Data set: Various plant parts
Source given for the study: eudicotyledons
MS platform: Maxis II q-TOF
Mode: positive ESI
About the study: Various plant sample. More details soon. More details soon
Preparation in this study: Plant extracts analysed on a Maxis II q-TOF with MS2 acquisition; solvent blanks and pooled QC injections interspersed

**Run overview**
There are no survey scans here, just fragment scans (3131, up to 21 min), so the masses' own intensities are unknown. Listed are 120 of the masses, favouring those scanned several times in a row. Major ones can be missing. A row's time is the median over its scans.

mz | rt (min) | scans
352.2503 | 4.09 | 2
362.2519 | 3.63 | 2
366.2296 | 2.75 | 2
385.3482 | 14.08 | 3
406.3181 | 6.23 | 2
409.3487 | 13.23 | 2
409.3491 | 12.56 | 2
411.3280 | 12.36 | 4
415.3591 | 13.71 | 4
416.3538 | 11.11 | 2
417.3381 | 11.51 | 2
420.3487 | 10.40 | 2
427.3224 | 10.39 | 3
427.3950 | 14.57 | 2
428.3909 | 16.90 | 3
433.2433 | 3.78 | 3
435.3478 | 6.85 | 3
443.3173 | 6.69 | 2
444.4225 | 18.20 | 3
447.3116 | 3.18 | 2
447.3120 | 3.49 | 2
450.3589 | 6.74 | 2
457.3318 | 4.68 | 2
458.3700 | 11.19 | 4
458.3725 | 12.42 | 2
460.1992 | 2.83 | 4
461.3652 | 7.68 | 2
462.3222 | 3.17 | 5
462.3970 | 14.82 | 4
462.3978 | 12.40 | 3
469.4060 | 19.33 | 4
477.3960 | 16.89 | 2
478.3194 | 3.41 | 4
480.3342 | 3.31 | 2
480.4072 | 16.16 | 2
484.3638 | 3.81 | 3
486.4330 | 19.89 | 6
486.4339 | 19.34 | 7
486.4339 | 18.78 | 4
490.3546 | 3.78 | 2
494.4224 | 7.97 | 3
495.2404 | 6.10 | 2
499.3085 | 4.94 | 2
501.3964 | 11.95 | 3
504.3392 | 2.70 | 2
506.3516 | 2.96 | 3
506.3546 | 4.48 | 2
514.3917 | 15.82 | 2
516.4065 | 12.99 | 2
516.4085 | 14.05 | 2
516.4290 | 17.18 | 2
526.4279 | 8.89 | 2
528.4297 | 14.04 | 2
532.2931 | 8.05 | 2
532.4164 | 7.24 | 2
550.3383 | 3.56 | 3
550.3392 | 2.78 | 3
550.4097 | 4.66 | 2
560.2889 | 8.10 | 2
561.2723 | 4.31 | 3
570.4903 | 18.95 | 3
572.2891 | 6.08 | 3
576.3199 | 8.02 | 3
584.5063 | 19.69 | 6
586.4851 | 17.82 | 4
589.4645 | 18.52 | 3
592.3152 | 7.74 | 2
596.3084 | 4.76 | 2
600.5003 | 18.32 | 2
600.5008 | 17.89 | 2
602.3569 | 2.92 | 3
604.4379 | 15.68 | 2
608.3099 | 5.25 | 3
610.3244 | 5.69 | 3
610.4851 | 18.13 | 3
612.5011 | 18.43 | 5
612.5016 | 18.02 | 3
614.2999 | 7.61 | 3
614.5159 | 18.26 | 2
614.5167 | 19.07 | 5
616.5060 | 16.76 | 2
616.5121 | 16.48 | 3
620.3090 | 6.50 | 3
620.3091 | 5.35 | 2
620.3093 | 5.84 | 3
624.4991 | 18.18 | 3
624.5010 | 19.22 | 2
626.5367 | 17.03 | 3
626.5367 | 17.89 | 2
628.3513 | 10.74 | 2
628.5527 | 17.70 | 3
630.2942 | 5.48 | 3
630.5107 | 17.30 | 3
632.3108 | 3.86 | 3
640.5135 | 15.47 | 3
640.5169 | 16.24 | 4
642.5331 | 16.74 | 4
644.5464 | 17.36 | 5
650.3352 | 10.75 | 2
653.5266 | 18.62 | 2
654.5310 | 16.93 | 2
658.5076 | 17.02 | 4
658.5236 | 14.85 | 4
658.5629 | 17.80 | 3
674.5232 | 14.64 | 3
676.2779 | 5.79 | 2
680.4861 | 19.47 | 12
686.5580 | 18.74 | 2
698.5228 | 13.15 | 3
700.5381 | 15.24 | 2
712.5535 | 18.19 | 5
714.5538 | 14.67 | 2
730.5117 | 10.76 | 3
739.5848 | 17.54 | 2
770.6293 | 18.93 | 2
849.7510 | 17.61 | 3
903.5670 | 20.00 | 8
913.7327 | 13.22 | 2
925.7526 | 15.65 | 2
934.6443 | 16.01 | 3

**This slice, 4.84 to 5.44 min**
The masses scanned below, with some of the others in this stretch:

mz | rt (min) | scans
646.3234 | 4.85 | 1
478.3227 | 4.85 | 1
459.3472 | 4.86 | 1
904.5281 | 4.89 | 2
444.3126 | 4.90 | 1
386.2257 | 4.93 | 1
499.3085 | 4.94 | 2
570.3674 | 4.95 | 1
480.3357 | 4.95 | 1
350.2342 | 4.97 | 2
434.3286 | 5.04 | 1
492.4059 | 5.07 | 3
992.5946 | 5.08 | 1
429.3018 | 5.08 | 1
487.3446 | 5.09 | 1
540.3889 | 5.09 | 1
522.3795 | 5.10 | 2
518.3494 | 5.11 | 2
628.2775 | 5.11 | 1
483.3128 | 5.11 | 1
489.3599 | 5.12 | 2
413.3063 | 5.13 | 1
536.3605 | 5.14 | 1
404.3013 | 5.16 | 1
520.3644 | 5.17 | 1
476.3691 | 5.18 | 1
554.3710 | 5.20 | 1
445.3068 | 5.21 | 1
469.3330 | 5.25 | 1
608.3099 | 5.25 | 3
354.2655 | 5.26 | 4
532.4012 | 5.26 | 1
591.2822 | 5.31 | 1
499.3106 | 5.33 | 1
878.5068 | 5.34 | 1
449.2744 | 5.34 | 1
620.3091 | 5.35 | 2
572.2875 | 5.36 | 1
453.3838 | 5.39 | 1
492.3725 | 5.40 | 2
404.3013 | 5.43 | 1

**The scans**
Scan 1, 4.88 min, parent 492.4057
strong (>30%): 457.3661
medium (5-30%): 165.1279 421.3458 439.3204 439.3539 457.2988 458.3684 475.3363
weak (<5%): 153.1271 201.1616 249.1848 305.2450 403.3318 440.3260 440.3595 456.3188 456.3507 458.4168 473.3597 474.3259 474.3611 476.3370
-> Mass differences fit H2O + NH3 to 457.3661. Fragments with one fitting formula: 165.1279 C11H17O+. Formula candidates: C30H54NO4+, score 0.27. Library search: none.

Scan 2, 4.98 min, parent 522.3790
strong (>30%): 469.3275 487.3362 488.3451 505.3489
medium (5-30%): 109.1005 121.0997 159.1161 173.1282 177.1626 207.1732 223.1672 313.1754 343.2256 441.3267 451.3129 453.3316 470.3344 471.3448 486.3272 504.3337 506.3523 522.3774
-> Best ion formula, uncertain: C30H52NO6+. This scan alone may not settle the call.

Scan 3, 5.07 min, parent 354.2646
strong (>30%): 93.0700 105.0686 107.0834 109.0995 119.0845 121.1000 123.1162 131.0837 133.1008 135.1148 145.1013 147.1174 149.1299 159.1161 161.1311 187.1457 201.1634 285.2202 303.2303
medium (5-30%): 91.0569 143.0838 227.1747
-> Composition C20H36NO4+; not identified further. This scan alone may not settle the call.

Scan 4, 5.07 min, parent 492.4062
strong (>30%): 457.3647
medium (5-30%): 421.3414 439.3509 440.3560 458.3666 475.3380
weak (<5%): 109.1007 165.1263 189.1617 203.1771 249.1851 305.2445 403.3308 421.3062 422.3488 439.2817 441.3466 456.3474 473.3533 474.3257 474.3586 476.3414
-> Best ion formula, uncertain: C30H54NO4+. The call may need more than this one scan.

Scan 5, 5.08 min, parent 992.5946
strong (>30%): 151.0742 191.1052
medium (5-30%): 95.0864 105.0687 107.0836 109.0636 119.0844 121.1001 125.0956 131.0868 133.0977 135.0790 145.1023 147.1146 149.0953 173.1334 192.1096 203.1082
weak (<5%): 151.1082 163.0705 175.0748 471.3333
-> Fragments with one fitting formula: 173.1334 C13H17+, 95.0864 C7H11+. No formula scored well. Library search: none.

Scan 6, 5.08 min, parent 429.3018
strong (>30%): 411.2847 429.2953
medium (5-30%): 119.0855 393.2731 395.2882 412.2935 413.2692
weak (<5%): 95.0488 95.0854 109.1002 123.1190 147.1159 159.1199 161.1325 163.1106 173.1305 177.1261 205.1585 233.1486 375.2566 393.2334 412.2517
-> Fragments with one fitting formula: 147.1159 C11H15+, 119.0855 C9H11+, 95.0854 C7H11+. No formula scored well. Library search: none.

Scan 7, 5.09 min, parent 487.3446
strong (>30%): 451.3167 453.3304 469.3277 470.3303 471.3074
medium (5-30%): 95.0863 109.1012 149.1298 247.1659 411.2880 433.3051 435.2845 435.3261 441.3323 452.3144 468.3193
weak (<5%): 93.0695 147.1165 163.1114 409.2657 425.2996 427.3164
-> Fragments with one fitting formula: 109.1012 C8H13+, 95.0863 C7H11+. No formula scored well. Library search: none.

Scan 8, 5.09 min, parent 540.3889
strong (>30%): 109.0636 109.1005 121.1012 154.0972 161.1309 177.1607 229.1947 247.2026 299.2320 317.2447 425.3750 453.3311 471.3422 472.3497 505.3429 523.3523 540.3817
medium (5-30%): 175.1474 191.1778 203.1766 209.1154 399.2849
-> Fragments with one fitting formula: 154.0972 C7H12N3O+, 109.1005 C8H13+. No formula scored well. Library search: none.

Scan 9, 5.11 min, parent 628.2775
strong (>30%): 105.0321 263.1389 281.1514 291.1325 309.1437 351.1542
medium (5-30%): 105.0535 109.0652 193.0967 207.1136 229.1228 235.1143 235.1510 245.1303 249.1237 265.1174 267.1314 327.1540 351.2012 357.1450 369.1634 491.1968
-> Fragments with one fitting formula: 109.0652 C7H9O+. No formula scored well. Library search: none.

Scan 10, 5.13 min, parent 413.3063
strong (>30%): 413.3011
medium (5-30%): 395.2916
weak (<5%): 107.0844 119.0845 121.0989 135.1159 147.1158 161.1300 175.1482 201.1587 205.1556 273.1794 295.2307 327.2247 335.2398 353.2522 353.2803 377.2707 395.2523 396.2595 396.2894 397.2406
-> No formula scored well. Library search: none.

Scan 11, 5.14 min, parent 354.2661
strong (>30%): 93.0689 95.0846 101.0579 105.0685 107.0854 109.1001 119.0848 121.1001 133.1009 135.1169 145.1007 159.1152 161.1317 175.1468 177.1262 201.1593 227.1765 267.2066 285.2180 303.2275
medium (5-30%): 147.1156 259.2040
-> Best ion formula, uncertain: C20H36NO4+. This scan alone may not settle the call.

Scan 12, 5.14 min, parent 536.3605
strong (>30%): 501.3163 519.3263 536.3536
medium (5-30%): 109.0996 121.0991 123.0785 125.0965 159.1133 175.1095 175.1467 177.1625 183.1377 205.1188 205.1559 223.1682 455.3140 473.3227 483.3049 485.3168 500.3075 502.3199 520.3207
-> Best ion formula, uncertain: C30H50NO7+.

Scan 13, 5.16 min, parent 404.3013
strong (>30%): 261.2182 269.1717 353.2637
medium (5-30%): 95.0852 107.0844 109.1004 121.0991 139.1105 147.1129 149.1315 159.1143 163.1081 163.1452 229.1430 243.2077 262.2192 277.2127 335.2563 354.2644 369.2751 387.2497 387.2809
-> Fragments with one fitting formula: 147.1129 C6H15N2O2+, 109.1004 C8H13+, 95.0852 C7H11+. No formula scored well. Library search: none.

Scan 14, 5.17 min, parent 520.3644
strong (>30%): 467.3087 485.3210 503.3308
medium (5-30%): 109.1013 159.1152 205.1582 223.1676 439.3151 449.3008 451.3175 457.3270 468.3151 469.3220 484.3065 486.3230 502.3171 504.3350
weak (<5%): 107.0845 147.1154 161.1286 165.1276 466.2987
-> Best ion formula, uncertain: C30H50NO6+. Another ion of the same compound would help confirm this.

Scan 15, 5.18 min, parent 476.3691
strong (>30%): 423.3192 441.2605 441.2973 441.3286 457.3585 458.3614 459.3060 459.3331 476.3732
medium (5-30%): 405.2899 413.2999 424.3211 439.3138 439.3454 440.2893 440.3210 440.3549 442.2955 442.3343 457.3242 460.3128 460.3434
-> Mass differences fit H2O + NH3 to 441.3286. No formula scored well. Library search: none.

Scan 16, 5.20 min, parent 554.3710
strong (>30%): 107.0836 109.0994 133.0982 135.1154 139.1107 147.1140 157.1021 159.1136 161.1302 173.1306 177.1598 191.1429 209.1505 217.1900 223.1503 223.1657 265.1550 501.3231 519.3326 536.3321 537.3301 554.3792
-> Mass differences fit H2O + NH3 to 519.3326. Fragments with one fitting formula: 157.1021 C12H13+. No formula scored well. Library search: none.

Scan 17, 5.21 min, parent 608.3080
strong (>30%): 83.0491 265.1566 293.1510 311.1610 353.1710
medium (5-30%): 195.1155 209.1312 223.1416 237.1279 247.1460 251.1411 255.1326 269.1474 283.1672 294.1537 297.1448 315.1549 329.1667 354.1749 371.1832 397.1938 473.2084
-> Ion C31H46NO11+, likely [M+NH4]+ of C31H42O11; structure open.

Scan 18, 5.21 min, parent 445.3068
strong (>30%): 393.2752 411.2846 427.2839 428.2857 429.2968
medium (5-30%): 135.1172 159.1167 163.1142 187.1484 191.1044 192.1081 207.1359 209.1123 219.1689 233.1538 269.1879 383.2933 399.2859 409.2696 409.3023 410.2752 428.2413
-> Fragments with one fitting formula: 159.1167 C12H15+. No formula scored well. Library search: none.

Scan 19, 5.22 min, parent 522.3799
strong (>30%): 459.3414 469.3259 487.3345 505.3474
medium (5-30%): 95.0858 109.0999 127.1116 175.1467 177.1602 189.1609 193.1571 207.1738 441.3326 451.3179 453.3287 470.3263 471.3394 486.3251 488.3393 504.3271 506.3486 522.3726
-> Composition C30H52NO6+; not identified further. This scan alone may not settle the call. Much of the strong signal is not assigned to this ion.

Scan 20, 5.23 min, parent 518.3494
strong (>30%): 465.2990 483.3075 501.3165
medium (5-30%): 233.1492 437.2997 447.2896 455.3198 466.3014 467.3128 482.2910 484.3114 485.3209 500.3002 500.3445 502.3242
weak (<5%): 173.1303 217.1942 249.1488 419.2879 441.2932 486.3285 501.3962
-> Best ion formula, uncertain: C30H48NO6+. Another ion of the same compound would help confirm this.
Assigned peaks:
483.3075 C30H43O5+
465.2990 C30H41O4+
447.2896 C30H39O3+
249.1488 C15H21O3+
217.1942 C16H25+

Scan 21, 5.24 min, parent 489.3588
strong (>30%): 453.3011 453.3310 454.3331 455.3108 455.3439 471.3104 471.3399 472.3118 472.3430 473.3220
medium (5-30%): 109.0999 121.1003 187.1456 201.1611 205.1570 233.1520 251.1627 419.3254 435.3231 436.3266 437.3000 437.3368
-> Mass differences fit 3 H2O to 435.3231. No formula scored well. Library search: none.

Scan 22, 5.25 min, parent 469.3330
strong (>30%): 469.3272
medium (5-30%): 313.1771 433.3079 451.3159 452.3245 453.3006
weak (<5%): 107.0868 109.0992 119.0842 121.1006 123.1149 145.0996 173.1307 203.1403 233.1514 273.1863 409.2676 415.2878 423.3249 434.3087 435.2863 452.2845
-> Mass differences fit 2 H2O to 433.3079, CH2O2 to 423.3249. No formula scored well. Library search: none.

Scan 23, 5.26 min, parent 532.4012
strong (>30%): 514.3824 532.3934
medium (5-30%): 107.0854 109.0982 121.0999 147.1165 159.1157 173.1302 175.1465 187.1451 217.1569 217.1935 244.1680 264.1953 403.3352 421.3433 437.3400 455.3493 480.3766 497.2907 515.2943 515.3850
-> Fragments with one fitting formula: 147.1165 C11H15+, 107.0854 C8H11+. No formula scored well. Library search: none.

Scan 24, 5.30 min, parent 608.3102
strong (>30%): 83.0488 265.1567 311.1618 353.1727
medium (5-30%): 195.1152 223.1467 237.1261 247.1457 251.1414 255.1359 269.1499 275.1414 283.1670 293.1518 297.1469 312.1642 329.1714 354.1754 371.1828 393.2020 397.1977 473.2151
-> Ion C31H46NO11+, likely [M+NH4]+ of C31H42O11; structure open.
Assigned peaks:
473.2151 C26H33O8+
353.1727 C22H25O4+
297.1469 C19H21O3+
293.1518 C20H21O2+
275.1414 C20H19O+
237.1261 C17H17O+
83.0488 C5H7O+

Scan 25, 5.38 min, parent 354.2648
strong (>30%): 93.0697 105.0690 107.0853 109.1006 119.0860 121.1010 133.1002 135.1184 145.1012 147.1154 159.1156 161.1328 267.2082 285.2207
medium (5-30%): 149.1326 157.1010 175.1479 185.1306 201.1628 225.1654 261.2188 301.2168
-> Ion C20H36NO4+, likely [M+NH4]+ of C20H32O4; structure open.

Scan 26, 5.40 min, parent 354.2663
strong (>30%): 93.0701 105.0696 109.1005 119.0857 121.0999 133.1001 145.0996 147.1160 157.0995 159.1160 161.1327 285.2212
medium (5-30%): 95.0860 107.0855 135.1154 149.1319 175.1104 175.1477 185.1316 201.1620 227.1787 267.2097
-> Ion C20H36NO4+, likely [M+NH4]+ of C20H32O4; structure open.
Assigned peaks:
227.1787 C17H23+
185.1316 C14H17+
159.1160 C12H15+
147.1160 C11H15+
119.0857 C9H11+
109.1005 C8H13+
107.0855 C8H11+
105.0696 C8H9+
95.0860 C7H11+
93.0701 C7H9+

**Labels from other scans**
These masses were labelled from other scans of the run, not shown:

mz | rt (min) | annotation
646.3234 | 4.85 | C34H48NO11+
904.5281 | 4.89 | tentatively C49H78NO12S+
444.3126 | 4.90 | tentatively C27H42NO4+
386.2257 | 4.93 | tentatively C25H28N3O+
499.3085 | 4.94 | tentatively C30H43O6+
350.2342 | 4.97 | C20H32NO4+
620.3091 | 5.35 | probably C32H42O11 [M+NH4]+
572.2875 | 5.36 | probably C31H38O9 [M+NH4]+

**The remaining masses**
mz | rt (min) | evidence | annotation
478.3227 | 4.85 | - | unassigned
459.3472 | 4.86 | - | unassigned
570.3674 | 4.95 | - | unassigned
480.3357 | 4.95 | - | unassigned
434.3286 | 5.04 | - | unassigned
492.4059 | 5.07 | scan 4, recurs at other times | tentatively C30H54NO4+ (perhaps background, or a peak's tail)
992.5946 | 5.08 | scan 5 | unassigned
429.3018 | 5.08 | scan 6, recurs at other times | unassigned (perhaps background, or a peak's tail)
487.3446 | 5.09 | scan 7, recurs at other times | unassigned (perhaps background, or a peak's tail)
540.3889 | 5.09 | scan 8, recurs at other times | unassigned (perhaps background, or a peak's tail)
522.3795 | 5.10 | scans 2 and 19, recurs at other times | tentatively C30H52NO6+ (perhaps background, or a peak's tail)
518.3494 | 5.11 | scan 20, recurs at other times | tentatively C30H48NO6+ (perhaps background, or a peak's tail)
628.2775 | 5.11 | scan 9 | unassigned
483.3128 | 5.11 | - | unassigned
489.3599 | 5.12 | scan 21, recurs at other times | unassigned (perhaps background, or a peak's tail)
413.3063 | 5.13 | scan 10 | unassigned
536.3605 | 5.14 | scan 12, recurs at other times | tentatively C30H50NO7+ (perhaps background, or a peak's tail)
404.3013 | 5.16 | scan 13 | unassigned
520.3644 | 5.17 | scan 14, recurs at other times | tentatively C30H50NO6+ (perhaps background, or a peak's tail)
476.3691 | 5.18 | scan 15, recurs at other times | unassigned (perhaps background, or a peak's tail)
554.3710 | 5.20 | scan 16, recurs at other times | unassigned (perhaps background, or a peak's tail)
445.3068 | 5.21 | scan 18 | unassigned
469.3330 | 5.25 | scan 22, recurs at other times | unassigned (perhaps background, or a peak's tail)
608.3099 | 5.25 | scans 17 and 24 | probably C31H42O11 [M+NH4]+
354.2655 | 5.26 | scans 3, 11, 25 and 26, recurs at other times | probably C20H32O4 [M+NH4]+ (perhaps background, or a peak's tail)
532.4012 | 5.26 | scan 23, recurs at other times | unassigned (perhaps background, or a peak's tail)
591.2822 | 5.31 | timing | probably [M+H]+ of the molecule that gives 608.3099 (C31H42O11)
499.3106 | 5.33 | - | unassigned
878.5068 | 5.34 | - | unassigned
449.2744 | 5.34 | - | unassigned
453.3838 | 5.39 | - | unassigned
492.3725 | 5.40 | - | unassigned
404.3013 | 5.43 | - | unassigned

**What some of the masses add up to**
- At 5.25 min, 2 masses probably come from one molecule, C31H42O11: 608.3099 [M+NH4]+ and 591.2822 [M+H]+.